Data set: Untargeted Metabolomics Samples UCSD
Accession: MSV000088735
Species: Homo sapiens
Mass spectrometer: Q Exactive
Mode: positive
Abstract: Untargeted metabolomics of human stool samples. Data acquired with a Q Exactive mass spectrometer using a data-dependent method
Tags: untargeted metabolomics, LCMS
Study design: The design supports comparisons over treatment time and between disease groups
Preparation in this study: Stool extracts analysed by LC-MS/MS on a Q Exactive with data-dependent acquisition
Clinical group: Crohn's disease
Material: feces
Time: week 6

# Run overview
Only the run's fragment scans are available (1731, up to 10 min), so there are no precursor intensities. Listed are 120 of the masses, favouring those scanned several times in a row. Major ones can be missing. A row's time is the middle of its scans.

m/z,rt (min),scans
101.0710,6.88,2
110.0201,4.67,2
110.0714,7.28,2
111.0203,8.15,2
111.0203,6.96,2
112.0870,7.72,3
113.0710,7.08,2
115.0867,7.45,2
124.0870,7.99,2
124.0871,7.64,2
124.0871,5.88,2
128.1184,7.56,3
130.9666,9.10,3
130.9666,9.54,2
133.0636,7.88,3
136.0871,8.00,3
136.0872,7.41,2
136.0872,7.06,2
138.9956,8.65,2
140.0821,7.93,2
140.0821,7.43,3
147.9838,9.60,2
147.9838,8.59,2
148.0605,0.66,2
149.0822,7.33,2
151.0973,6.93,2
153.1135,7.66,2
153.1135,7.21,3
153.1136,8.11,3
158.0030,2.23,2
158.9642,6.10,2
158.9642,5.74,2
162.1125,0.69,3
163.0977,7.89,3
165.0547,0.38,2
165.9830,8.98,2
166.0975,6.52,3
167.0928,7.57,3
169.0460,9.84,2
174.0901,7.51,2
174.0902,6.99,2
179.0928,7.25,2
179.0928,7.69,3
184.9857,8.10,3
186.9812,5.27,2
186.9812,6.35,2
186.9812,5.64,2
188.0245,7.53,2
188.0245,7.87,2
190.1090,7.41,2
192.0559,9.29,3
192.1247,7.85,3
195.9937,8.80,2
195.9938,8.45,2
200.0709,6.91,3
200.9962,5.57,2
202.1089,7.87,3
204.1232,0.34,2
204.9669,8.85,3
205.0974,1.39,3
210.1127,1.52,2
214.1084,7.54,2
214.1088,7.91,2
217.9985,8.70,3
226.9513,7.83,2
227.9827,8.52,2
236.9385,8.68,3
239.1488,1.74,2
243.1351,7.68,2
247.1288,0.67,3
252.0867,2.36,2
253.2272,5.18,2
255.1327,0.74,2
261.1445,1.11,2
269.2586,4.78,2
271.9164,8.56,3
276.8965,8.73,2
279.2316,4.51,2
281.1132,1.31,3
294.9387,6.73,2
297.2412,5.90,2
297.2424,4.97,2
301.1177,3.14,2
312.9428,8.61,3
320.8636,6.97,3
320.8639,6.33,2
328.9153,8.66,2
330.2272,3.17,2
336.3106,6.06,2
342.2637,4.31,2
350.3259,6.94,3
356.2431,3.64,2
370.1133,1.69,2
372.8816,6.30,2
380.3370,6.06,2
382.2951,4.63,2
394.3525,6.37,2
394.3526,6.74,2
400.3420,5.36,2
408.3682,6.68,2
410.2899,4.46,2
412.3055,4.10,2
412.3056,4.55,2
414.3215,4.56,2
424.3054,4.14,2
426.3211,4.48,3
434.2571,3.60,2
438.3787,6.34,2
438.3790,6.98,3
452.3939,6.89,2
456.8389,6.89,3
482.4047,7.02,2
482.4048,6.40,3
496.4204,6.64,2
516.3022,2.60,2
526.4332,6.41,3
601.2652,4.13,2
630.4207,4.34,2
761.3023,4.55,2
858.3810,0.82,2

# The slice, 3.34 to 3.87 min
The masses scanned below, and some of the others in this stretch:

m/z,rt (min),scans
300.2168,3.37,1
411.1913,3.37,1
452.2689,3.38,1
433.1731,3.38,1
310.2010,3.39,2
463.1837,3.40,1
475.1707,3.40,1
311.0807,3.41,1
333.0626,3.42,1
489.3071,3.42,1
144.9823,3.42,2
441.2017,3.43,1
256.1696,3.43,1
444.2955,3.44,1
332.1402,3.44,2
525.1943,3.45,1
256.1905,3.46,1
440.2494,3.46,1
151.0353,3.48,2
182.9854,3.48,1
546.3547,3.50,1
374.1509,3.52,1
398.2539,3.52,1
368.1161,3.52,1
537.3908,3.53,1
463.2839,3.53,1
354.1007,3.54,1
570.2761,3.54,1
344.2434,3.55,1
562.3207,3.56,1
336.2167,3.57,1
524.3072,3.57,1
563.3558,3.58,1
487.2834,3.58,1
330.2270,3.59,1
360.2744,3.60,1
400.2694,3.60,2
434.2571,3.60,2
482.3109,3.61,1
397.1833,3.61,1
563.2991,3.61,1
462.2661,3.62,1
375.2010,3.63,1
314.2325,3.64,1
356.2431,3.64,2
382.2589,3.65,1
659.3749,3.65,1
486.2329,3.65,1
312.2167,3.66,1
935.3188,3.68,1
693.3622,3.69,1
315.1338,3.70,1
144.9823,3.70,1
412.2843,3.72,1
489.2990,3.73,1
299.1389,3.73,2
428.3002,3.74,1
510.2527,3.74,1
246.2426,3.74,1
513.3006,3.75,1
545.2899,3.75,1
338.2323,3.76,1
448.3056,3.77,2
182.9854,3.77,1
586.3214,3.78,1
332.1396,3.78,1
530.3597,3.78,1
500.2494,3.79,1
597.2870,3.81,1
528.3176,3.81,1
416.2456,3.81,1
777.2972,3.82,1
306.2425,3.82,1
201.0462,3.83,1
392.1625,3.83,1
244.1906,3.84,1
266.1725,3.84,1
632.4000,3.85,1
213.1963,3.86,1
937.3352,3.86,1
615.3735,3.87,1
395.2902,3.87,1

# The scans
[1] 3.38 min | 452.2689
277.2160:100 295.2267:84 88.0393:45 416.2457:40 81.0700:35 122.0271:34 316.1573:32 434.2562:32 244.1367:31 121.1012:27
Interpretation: C21H42NO7S+; most likely C21H41NO7S as [M+H]+. No structure assigned. Confidence 0.76.
Fragment ions:
  81.0700 C6H9+
  88.0393 C3H6NO2+
  121.1012 C9H13+
  122.0271 C3H8NO2S+
  244.1367 C12H22NO2S+
  277.2160 C18H29O2+
  295.2267 C18H31O3+
  416.2457 C21H38NO5S+ (2 H2O lost)
  434.2562 C21H40NO6S+ (H2O lost)

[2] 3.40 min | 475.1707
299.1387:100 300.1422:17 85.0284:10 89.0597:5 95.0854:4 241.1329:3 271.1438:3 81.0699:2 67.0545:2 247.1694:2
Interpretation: Precursor loses C6H8O6 to 299.1387. Ranked ion formulas (unconfirmed): C23H27N2O9+ 0.72. The first would be C23H26N2O9 as [M+H]+. Assuming C23H27N2O9+: fragments: 299.1387 C17H19N2O3+, 89.0597 C4H9O2+, 85.0284 C4H5O2+. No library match.

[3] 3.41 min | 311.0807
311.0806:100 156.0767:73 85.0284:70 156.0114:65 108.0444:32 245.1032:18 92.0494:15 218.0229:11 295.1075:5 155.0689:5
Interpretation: [M+H]+ of C12H14N4O4S. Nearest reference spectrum Sulfadimethoxine, COc1cc(NS(=O)(=O)c2ccc(N)cc2)nc(OC)n1; the fit is partial, so an isomer is as likely. The isomer Sulfadoxine (COc1ncnc(NS(=O)(=O)c2ccc(N)cc2)c1OC) fits about as well. Class: Benzenoids / Benzene and substituted derivatives.
Fragment ions:
  92.0494 C6H6N+
  108.0444 C6H6NO+
  156.0114 C6H6NO2S+
  156.0767 C6H10N3O2+
  218.0229 C6H8N3O4S+ (C6H7N lost)
  245.1032 C12H13N4O2+ (H2O2S lost)
  311.0806 precursor

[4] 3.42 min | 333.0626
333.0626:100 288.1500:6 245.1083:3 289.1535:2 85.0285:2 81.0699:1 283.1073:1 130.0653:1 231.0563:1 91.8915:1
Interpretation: Elutes with scan 3, and the two masses fit one molecule, C12H14N4O4S, as [M+H]+ there and [M+Na]+ here. That would make the ion C12H14N4NaO4S+.

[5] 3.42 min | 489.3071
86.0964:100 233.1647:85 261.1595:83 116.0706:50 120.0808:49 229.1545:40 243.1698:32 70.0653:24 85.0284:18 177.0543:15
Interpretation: C26H41N4O5+; most likely C26H40N4O5 as [M+H]+. No structure assigned. Confidence 0.95. Likely class: Polypeptides.
Candidates for C26H40N4O5 [M+H]+, with the chance of each:
  CCC(C)C(N)C(=O)NC(Cc1ccccc1)C(=O)NC(C(=O)N1CCCC1C(=O)O)C(C)CC (in silico) 9%
  CCC(C)C(N)C(=O)NC(Cc1ccccc1)C(=O)NC(CC(C)C)C(=O)N1CCCC1C(=O)O (in silico) 3%
  CCC(C)C(NC(=O)C(Cc1ccccc1)NC(=O)C(N)CC(C)C)C(=O)N1CCCC1C(=O)O (in silico) 3%
  not listed 85%
Fragment ions:
  70.0653 C4H8N+
  85.0284 C4H5O2+
  86.0964 C5H12N+
  116.0706 C5H10NO2+
  120.0808 C8H10N+
  177.0543 C10H9O3+
  229.1545 C11H21N2O3+
  233.1647 C14H21N2O+
  243.1698 C12H23N2O3+
  261.1595 C15H21N2O2+

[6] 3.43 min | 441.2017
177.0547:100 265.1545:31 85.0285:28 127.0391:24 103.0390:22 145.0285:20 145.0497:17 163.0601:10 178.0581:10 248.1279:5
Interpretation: Likely Diferuloyl putrescine, COc1cc(C=CC(=O)NCCCCNC(=O)C=Cc2ccc(O)c(OC)c2)ccc1O (C24H28N2O6, [M+H]+). Confidence 0.79. Likely class: Cinnamic acids and derivatives.
Candidates for C24H28N2O6 [M+H]+, with the chance of each:
  Diferuloyl putrescine, COc1cc(C=CC(=O)NCCCCNC(=O)C=Cc2ccc(O)c(OC)c2)ccc1O 79%
  not listed 21%
Fragment ions:
  85.0285 C4H5O2+
  103.0390 C4H7O3+
  127.0391 C6H7O3+
  145.0285 C9H5O2+
  145.0497 C6H9O4+
  163.0601 C6H11O5+
  177.0547 C10H9O3+ feruloyl acylium
  248.1279 C14H18NO3+
  265.1545 C14H21N2O3+

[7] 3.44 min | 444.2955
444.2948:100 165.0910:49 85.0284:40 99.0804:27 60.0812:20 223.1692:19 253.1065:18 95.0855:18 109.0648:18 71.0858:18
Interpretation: C23H42NO7+; most likely C23H41NO7 as [M+H]+. No structure assigned. Confidence 0.78. Likely class: Fatty Acyls.
Fragment ions:
  60.0812 C3H10N+
  71.0858 C5H11+
  85.0284 C4H5O2+
  95.0855 C7H11+
  99.0804 C6H11O+
  109.0648 C7H9O+
  165.0910 C10H13O2+
  223.1692 C14H23O2+
  444.2948 precursor

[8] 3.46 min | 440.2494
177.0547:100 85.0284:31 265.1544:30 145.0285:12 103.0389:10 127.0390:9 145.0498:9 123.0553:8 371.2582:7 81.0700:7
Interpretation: Fragments with one fitting formula: 145.0498 C6H9O4+, 127.0390 C6H7O3+, 123.0553 C6H7N2O+, 103.0389 C4H7O3+, 85.0284 C4H5O2+, 81.0700 C6H9+. Formula: undetermined. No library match.

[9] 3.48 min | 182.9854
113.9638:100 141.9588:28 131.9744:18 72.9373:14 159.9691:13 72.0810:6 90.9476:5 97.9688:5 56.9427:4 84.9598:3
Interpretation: Reads as inorganic or metal-containing ion. Confidence 0.80.

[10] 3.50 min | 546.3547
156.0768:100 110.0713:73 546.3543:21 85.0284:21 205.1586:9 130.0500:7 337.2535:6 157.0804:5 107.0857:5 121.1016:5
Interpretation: [M+H]+ of C30H47N3O6. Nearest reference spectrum His-CA, CC(CCC(=O)NC(Cc1c[nH]cn1)C(=O)O)C1CCC2C3C(O)CC4CC(O)CCC4(C)C3CC(O)C12C; the fit is partial, so an isomer is as likely. Could also be CC(CCC(=O)O)C1CCC2C3C(O)CC4CC(NC(Cc5cnc[nH]5)C(=O)O)CCC4(C)C3CC(O)C12C.
Fragment ions:
  107.0857 C8H11+
  110.0713 C5H8N3+
  121.1016 C9H13+
  156.0768 C6H10N3O2+
  337.2535 C24H33O+
  546.3543 precursor

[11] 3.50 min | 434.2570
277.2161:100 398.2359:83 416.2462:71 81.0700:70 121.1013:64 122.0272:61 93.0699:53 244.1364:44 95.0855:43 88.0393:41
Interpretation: C21H40NO6S+; most likely C21H39NO6S as [M+H]+. No structure assigned. Confidence 0.92.
Fragment ions:
  81.0700 C6H9+
  88.0393 C3H6NO2+
  93.0699 C7H9+
  95.0855 C7H11+
  121.1013 C9H13+
  122.0272 C3H8NO2S+
  244.1364 C12H22NO2S+
  277.2161 C18H29O2+
  398.2359 C21H36NO4S+ (2 H2O lost)
  416.2462 C21H38NO5S+ (H2O lost)

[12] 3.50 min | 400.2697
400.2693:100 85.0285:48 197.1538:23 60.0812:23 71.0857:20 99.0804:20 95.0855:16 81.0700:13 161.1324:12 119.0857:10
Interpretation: CAR 14:2;O2, C21H37NO6, [M+H]+; acylcarnitine by its class-specific fragments.
Fragment ions:
  60.0812 C3H10N+
  71.0857 C5H11+
  81.0700 C6H9+
  85.0285 C4H5O2+
  95.0855 C7H11+
  99.0804 C6H11O+
  119.0857 C9H11+
  161.1324 C12H17+
  197.1538 C12H21O2+
  400.2693 precursor

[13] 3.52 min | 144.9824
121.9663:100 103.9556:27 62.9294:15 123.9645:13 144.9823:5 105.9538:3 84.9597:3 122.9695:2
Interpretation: Reads as inorganic or metal-containing ion. Confidence 0.80.

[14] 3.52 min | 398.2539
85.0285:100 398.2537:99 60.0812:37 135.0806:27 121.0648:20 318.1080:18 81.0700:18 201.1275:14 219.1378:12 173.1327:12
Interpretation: Fragments are those of a acylcarnitine. Mass fits CAR 14:3;O2, C21H35NO6, as [M+H]+.
Fragment ions:
  60.0812 C3H10N+
  81.0700 C6H9+
  85.0285 C4H5O2+
  121.0648 C8H9O+
  135.0806 C9H11O+
  173.1327 C13H17+
  201.1275 C14H17O+
  219.1378 C14H19O2+
  398.2537 precursor

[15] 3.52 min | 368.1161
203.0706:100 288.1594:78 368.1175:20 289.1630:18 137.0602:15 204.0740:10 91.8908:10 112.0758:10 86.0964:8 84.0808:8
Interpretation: C17H22NO6S+; most likely C17H21NO6S as [M+H]+. No structure assigned. Confidence 0.97.
Candidates for C17H21NO6S [M+H]+, with the chance of each:
  COc1cc(C=CC=CC(=O)N2CCCCC2)ccc1OS(=O)(=O)O (in silico) 21%
  not listed 79%
Fragment ions:
  84.0808 C5H10N+
  86.0964 C5H12N+
  112.0758 C6H10NO+
  137.0602 C8H9O2+
  203.0706 C12H11O3+
  288.1594 C17H22NO3+ (SO3 lost)
  368.1175 precursor

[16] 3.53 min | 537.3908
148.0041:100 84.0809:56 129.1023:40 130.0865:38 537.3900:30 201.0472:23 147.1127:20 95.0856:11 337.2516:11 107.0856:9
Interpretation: Ion formula probably C30H53N2O6+. A better scan would help confirm this. Confidence 0.75.
Fragment ions:
  84.0809 C5H10N+
  95.0856 C7H11+
  107.0856 C8H11+
  129.1023 C6H13N2O+
  130.0865 C6H12NO2+
  147.1127 C6H15N2O2+
  537.3900 precursor

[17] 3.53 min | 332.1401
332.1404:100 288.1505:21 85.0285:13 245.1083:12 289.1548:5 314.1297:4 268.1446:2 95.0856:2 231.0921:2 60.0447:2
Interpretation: C17H19FN3O3+; most likely C17H18FN3O3 as [M+H]+. No structure assigned. Confidence 0.92. Likely class: Quinolines and derivatives. A better scan would help confirm this.
Fragment ions:
  60.0447 C2H6NO+
  85.0285 C4H5O2+
  95.0856 C7H11+
  268.1446 C16H18N3O+ (CHFO2 lost)
  288.1505 C16H19FN3O+ (CO2 lost)
  314.1297 C17H17FN3O2+ (H2O lost)
  332.1404 precursor

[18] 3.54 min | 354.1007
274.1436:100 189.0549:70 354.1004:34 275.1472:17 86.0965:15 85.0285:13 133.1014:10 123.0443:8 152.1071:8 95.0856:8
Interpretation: C16H20NO6S+; most likely C16H19NO6S as [M+H]+. No structure assigned. Confidence 0.97.
Candidates for C16H19NO6S [M+H]+, with the chance of each:
  O=C(C=CC=Cc1ccc(OS(=O)(=O)O)c(O)c1)N1CCCCC1 (in silico) 6%
  O=C(C=CC=Cc1ccc(O)c(OS(=O)(=O)O)c1)N1CCCCC1 (in silico) 5%
  not listed 89%
Fragment ions:
  85.0285 C4H5O2+
  86.0965 C5H12N+
  95.0856 C7H11+
  123.0443 C7H7O2+
  133.1014 C10H13+
  152.1071 C9H14NO+
  189.0549 C11H9O3+
  274.1436 C16H20NO3+ (SO3 lost)
  354.1004 precursor

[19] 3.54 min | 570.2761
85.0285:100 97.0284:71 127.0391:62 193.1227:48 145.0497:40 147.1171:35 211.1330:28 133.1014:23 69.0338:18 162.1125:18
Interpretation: C24H44NO14+; most likely C24H40O14 as [M+NH4]+. No structure assigned. Confidence 0.98.
Fragment ions:
  69.0338 C4H5O+
  85.0285 C4H5O2+
  97.0284 C5H5O2+
  127.0391 C6H7O3+
  133.1014 C10H13+
  145.0497 C6H9O4+
  147.1171 C11H15+
  162.1125 C7H16NO3+
  193.1227 C12H17O2+
  211.1330 C12H19O3+

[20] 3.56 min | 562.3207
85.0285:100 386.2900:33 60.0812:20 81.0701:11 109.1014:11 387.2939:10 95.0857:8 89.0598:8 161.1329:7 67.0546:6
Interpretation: C27H48NO11+; most likely C27H47NO11 as [M+H]+. No structure assigned. Confidence 0.78.
Fragment ions:
  60.0812 C3H10N+
  67.0546 C5H7+
  81.0701 C6H9+
  85.0285 C4H5O2+
  89.0598 C4H9O2+
  95.0857 C7H11+
  109.1014 C8H13+
  161.1329 C12H17+
  386.2900 C21H40NO5+

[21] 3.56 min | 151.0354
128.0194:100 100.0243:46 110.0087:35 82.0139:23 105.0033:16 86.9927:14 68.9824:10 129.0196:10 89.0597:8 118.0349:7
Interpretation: Reads as magnesium adduct ion (MgC5H7N2O2+). Confidence 0.79.

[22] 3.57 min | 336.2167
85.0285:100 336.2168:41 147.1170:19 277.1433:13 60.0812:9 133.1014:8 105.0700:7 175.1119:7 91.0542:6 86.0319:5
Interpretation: Ion formula C19H30NO4+; adduct and structure open. Confidence 1.00. Likely class: Fatty Acyls.
Fragment ions:
  60.0812 C3H10N+
  85.0285 C4H5O2+
  91.0542 C7H7+
  105.0700 C8H9+
  133.1014 C10H13+
  147.1170 C11H15+
  175.1119 C12H15O+
  277.1433 C16H21O4+ (C3H9N lost)
  336.2168 precursor

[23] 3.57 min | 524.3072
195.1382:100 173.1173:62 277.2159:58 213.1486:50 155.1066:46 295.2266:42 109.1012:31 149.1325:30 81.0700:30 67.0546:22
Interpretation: C24H46NO11+; most likely C24H42O11 as [M+NH4]+. No structure assigned. Confidence 0.96. Likely class: Fatty Acyls.
Fragment ions:
  67.0546 C5H7+
  81.0700 C6H9+
  109.1012 C8H13+
  149.1325 C11H17+
  155.1066 C9H15O2+
  173.1173 C9H17O3+
  195.1382 C12H19O2+
  213.1486 C12H21O3+
  277.2159 C18H29O2+
  295.2266 C18H31O3+

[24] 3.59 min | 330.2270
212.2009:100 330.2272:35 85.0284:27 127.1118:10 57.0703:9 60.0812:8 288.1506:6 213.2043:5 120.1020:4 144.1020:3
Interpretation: Ion formula probably C17H32NO5+. Confidence 0.75.
Fragment ions:
  57.0703 C4H9+
  60.0812 C3H10N+
  85.0284 C4H5O2+
  127.1118 C8H15O+
  212.2009 C13H26NO+
  330.2272 precursor

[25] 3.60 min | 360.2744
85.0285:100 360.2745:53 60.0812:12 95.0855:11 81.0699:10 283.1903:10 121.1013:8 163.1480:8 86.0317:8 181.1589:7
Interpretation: acylcarnitine; CAR 12:0;O; C19H37NO5; [M+H]+.
Fragment ions:
  60.0812 C3H10N+
  81.0699 C6H9+
  85.0285 C4H5O2+
  95.0855 C7H11+
  121.1013 C9H13+
  163.1480 C12H19+
  181.1589 C12H21O+
  283.1903 C16H27O4+
  360.2745 precursor

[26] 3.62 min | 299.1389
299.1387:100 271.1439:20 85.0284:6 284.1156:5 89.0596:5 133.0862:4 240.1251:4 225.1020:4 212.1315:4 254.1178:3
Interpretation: C17H19N2O3+; most likely C17H18N2O3 as [M+H]+. No structure assigned. Confidence 0.86.
Fragment ions:
  85.0284 C4H5O2+
  212.1315 C14H16N2+•
  225.1020 C14H13N2O+ (C3H6O2 lost)
  240.1251 C15H16N2O+•
  254.1178 C16H16NO2+ (CH3NO lost)
  271.1439 C16H19N2O2+ (CO lost)
  284.1156 C16H16N2O3+•
  299.1387 precursor

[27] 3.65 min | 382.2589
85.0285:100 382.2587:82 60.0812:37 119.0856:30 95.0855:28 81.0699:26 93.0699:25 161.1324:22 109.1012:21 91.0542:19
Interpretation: Comes out with scan 12, and the two masses fit one molecule, C21H37NO6, as [M+H]+ there and [M+H-H2O]+ here. Without that clue: acylcarnitine; CAR 14:3;O; C21H35NO5; [M+H]+.
Fragment ions:
  60.0812 C3H10N+
  81.0699 C6H9+
  85.0285 C4H5O2+
  91.0542 C7H7+
  93.0699 C7H9+
  95.0855 C7H11+
  109.1012 C8H13+
  119.0856 C9H11+
  161.1324 C12H17+
  382.2587 precursor

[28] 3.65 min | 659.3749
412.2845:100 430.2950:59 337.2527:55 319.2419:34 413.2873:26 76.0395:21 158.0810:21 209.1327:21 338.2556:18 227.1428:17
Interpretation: Ion formula C32H55N2O12+; adduct and structure open. Confidence 0.98. Likely class: Steroids and steroid derivatives.
Fragment ions:
  76.0395 C2H6NO2+
  158.0810 C7H12NO3+
  209.1327 C16H17+
  227.1428 C16H19O+
  319.2419 C24H31+
  337.2527 C24H33O+
  430.2950 C26H40NO4+

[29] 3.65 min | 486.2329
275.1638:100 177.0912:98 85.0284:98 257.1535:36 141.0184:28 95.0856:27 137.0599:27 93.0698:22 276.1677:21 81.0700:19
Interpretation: C23H36NO10+; most likely C23H32O10 as [M+NH4]+. No structure assigned. Confidence 0.92.
Fragment ions:
  81.0700 C6H9+
  85.0284 C4H5O2+
  93.0698 C7H9+
  95.0856 C7H11+
  137.0599 C8H9O2+
  141.0184 C6H5O4+
  177.0912 C11H13O2+
  257.1535 C17H21O2+
  275.1638 C17H23O3+

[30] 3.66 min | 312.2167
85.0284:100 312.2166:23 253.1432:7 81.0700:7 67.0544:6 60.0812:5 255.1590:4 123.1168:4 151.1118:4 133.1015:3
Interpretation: Level 3: CAR 10:2 | C17H29NO4 | [M+H]+. Double-bond position and branching are not determined.
Fragment ions:
  60.0812 C3H10N+
  67.0544 C5H7+
  81.0700 C6H9+
  85.0284 C4H5O2+
  123.1168 C9H15+
  151.1118 C10H15O+
  253.1432 C14H21O4+ (C3H9N lost)
  255.1590 C14H23O4+ (C3H7N lost)
  312.2166 precursor

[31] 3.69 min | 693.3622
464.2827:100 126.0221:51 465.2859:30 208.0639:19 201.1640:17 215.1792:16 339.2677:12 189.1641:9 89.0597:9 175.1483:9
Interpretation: C32H57N2O12S+; most likely C32H53NO12S as [M+NH4]+. No structure assigned. Confidence 0.90. Likely class: Steroids and steroid derivatives.
Candidates for C32H53NO12S [M+NH4]+, with the chance of each:
  CC(CCC(=O)NCCS(=O)(=O)O)C1CCC2C3C(O)CC4CC(OC5OC(C(=O)O)C(O)C(O)C5O)CCC4(C)C3CCC12C (in silico) 14%
  CC(CCC(=O)NCCS(=O)(=O)O)C1CCC2C3CC(O)C4CC(OC5OC(C(=O)O)C(O)C(O)C5O)CCC4(C)C3CCC12C 5%
  CC(CCC(=O)NCCS(=O)(=O)O)C1CCC2C3CCC4CC(OC5OC(C(=O)O)C(O)C(O)C5O)CCC4(C)C3CC(O)C12C 4%
  not listed 77%
Fragment ions:
  89.0597 C4H9O2+
  126.0221 C2H8NO3S+
  175.1483 C13H19+
  189.1641 C14H21+
  201.1640 C15H21+
  208.0639 C7H14NO4S+
  215.1792 C16H23+
  339.2677 C24H35O+
  464.2827 C26H42NO4S+

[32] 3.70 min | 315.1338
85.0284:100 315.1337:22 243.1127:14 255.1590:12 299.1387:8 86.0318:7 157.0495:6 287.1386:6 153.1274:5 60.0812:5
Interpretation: Ion formula C17H19N2O4+; adduct and structure open. Confidence 0.96.
Fragment ions:
  60.0812 C3H10N+
  85.0284 C4H5O2+
  157.0495 C7H9O4+
  243.1127 C14H15N2O2+ (C3H4O2 lost)
  287.1386 C16H19N2O3+ (CO lost)
  315.1337 precursor

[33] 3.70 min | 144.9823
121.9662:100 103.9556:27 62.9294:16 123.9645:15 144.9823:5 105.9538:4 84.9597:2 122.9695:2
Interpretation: Reads as inorganic or metal-containing ion. Confidence 0.80.

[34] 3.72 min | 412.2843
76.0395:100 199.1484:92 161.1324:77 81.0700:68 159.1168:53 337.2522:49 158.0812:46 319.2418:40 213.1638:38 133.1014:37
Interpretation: Level 3: related to the [M+H-2H2O]+ ion of Glycoursodeoxycholic acid, CC(CCC(=O)NCC(=O)O)C1CCC2C3C(O)CC4CC(O)CCC4(C)C3CCC12C, with -H2 (-2.0157 Da). That gives C26H38NO3+. Treat the relationship as a lead only.
Fragment ions:
  76.0395 C2H6NO2+
  81.0700 C6H9+
  133.1014 C10H13+
  158.0812 C7H12NO3+
  159.1168 C12H15+
  161.1324 C12H17+
  199.1484 C15H19+
  213.1638 C16H21+
  319.2418 C24H31+ (C2H7NO3 lost)
  337.2522 C24H33O+ (C2H5NO2 lost)

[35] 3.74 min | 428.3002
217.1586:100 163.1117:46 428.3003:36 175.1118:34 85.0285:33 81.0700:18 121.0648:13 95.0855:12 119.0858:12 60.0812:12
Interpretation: Ion formula probably C23H42NO6+. Confidence 0.80.
Fragment ions:
  60.0812 C3H10N+
  81.0700 C6H9+
  85.0285 C4H5O2+
  95.0855 C7H11+
  119.0858 C9H11+
  121.0648 C8H9O+
  163.1117 C11H15O+
  175.1118 C12H15O+
  217.1586 C15H21O+
  428.3003 precursor

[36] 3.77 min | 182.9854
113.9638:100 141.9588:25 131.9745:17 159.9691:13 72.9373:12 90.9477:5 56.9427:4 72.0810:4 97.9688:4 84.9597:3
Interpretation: Reads as inorganic or metal-containing ion. Confidence 0.80.

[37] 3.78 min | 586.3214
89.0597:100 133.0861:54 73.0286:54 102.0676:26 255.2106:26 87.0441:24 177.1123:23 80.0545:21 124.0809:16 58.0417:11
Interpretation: Fragments with one fitting formula: 133.0861 C6H13O3+, 89.0597 C4H9O2+, 87.0441 C4H7O2+, 73.0286 C3H5O2+. Possible markers: 133.0861 (polyethylene glycol unit), 89.0597 (polyethylene glycol unit). Formula: undetermined. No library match.

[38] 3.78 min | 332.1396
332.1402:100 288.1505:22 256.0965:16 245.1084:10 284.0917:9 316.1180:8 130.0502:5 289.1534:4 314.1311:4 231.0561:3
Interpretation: C17H19FN3O3+; most likely C17H18FN3O3 as [M+H]+. No structure assigned. Confidence 0.85. Likely class: Quinolines and derivatives. A better scan would help confirm this.
Fragment ions:
  130.0502 C5H8NO3+
  231.0561 C12H8FN2O2+
  256.0965 C15H14NO3+ (C2H5FN2 lost)
  288.1505 C16H19FN3O+ (CO2 lost)
  314.1311 C17H17FN3O2+ (H2O lost)
  332.1402 precursor

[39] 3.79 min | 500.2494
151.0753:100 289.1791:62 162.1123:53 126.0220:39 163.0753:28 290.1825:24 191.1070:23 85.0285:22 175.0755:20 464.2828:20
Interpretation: Ion formula C24H38NO10+; adduct and structure open. A better scan would help confirm this. Confidence 0.97.
Fragment ions:
  85.0285 C4H5O2+
  151.0753 C9H11O2+
  162.1123 C7H16NO3+
  163.0753 C10H11O2+
  175.0755 C11H11O2+
  191.1070 C12H15O2+
  289.1791 C18H25O3+

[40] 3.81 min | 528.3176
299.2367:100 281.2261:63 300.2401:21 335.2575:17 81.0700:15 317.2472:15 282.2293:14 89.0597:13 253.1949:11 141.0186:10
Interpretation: C27H46NO9+; most likely C27H42O9 as [M+NH4]+. No structure assigned. Confidence 0.92. Likely class: Steroids and steroid derivatives.
Fragment ions:
  81.0700 C6H9+
  89.0597 C4H9O2+
  141.0186 C6H5O4+
  253.1949 C19H25+
  281.2261 C21H29+
  299.2367 C21H31O+
  317.2472 C21H33O2+
  335.2575 C21H35O3+

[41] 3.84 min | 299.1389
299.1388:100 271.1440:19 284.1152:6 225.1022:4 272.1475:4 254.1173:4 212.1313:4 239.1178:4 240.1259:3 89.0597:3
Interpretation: Ion formula C17H19N2O3+; adduct and structure open. Confidence 0.99.
Fragment ions:
  212.1313 C14H16N2+•
  225.1022 C14H13N2O+ (C3H6O2 lost)
  239.1178 C15H15N2O+ (C2H4O2 lost)
  240.1259 C15H16N2O+•
  254.1173 C16H16NO2+ (CH3NO lost)
  271.1440 C16H19N2O2+ (CO lost)
  284.1152 C16H16N2O3+•
  299.1388 precursor

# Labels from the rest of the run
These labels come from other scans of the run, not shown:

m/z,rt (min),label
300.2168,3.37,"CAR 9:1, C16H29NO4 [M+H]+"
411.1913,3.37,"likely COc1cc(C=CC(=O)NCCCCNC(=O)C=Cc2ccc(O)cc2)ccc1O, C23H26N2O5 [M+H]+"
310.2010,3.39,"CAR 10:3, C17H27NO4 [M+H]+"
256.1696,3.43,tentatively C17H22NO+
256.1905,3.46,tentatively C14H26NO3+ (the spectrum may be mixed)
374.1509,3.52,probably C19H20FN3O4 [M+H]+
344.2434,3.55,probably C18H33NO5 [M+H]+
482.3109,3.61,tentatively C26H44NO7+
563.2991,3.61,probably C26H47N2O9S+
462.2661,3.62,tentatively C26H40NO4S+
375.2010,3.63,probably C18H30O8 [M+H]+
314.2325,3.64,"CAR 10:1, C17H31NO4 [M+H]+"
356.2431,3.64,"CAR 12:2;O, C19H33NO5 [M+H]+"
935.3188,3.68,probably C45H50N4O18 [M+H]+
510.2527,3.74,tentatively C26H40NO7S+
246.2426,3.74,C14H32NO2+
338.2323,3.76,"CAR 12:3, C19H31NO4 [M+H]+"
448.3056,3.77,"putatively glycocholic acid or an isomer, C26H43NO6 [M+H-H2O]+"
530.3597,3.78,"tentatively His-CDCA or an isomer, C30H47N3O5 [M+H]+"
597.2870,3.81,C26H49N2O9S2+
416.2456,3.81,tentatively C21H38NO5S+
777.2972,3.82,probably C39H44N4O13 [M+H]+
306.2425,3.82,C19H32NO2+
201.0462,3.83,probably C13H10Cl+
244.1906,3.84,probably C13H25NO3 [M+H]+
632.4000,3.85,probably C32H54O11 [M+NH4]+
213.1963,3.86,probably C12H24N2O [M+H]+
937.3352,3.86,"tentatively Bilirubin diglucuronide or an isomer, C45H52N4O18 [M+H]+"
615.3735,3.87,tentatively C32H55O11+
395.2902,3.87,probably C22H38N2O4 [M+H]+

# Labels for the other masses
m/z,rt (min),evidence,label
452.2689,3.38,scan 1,probably C21H41NO7S [M+H]+
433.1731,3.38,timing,probably [M+Na]+ of the molecule that gives 411.1913 (C23H26N2O5)
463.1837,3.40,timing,probably [M+Na]+ of the molecule that gives 441.2017 (likely Diferuloyl putrescine)
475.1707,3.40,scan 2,unknown
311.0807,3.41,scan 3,"tentatively Sulfadimethoxine or an isomer, C12H14N4O4S [M+H]+, often an added standard"
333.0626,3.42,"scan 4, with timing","probably [M+Na]+ of the molecule that gives 311.0807 (tentatively Sulfadimethoxine or an isomer), often an added standard"
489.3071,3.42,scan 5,probably C26H40N4O5 [M+H]+
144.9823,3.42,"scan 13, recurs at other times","probably an inorganic or metal-containing ion (perhaps background, or a peak's tail)"
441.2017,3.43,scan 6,"likely Diferuloyl putrescine, C24H28N2O6 [M+H]+"
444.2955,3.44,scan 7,probably C23H41NO7 [M+H]+
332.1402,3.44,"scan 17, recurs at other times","probably C17H18FN3O3 [M+H]+ (perhaps background, or a peak's tail)"
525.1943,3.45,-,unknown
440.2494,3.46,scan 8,unknown
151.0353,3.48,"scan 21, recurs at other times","probably a magnesium adduct ion (perhaps background, or a peak's tail)"
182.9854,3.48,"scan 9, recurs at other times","probably an inorganic or metal-containing ion (perhaps background, or a peak's tail)"
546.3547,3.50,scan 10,"tentatively His-CA or an isomer, C30H47N3O6 [M+H]+"
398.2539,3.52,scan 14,"CAR 14:3;O2, C21H35NO6 [M+H]+"
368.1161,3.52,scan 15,probably C17H21NO6S [M+H]+
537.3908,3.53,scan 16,tentatively C30H53N2O6+
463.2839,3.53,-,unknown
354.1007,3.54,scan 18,probably C16H19NO6S [M+H]+
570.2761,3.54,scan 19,probably C24H40O14 [M+NH4]+
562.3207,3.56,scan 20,probably C27H47NO11 [M+H]+
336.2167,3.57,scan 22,C19H30NO4+
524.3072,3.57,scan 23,probably C24H42O11 [M+NH4]+
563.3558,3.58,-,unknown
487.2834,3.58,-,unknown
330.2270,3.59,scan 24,tentatively C17H32NO5+
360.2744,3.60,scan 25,"CAR 12:0;O, C19H37NO5 [M+H]+"
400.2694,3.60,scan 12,"CAR 14:2;O2, C21H37NO6 [M+H]+"
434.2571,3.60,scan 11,probably C21H39NO6S [M+H]+
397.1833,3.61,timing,probably [M+Na]+ of the molecule that gives 375.2010 (C18H30O8)
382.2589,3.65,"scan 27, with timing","CAR 14:3;O, C21H35NO5 [M+H]+, though it may just be [M+H-H2O]+ of the molecule that gives 400.2694 (CAR 14:2;O2)"
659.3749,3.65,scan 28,C32H55N2O12+
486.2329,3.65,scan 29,probably C23H32O10 [M+NH4]+
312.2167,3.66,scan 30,"CAR 10:2, C17H29NO4 [M+H]+"
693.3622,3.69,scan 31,probably C32H53NO12S [M+NH4]+
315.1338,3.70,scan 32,C17H19N2O4+
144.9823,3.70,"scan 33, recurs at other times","probably an inorganic or metal-containing ion (perhaps background, or a peak's tail)"
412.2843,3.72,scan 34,C26H38NO3+
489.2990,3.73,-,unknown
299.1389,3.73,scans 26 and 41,probably C17H18N2O3 [M+H]+
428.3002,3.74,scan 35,tentatively C23H42NO6+
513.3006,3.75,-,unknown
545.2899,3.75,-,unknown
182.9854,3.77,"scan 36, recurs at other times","probably an inorganic or metal-containing ion (perhaps background, or a peak's tail)"
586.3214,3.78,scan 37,unknown
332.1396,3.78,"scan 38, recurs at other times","probably C17H18FN3O3 [M+H]+ (perhaps background, or a peak's tail)"
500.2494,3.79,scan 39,probably C24H38NO10+
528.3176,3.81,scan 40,probably C27H42O9 [M+NH4]+
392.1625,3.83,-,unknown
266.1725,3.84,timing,probably [M+Na]+ of the molecule that gives 244.1906 (C13H25NO3)

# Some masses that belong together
- At 3.37 min, 2 masses probably come from one molecule, likely COc1cc(C=CC(=O)NCCCCNC(=O)C=Cc2ccc(O)cc2)ccc1O (C23H26N2O5): 411.1913 [M+H]+ and 433.1731 [M+Na]+.
- At 3.41 min, 2 masses probably come from one molecule, tentatively Sulfadimethoxine or an isomer (C12H14N4O4S), often an added standard: 311.0807 [M+H]+ and 333.0626 [M+Na]+.
- At 3.43 min, 2 masses probably come from one molecule, likely Diferuloyl putrescine (C24H28N2O6): 441.2017 [M+H]+ and 463.1837 [M+Na]+.
- At 3.63 min, 2 masses probably come from one molecule, C18H30O8: 375.2010 [M+H]+ and 397.1833 [M+Na]+.
- At 3.84 min, 2 masses probably come from one molecule, C13H25NO3: 244.1906 [M+H]+ and 266.1725 [M+Na]+.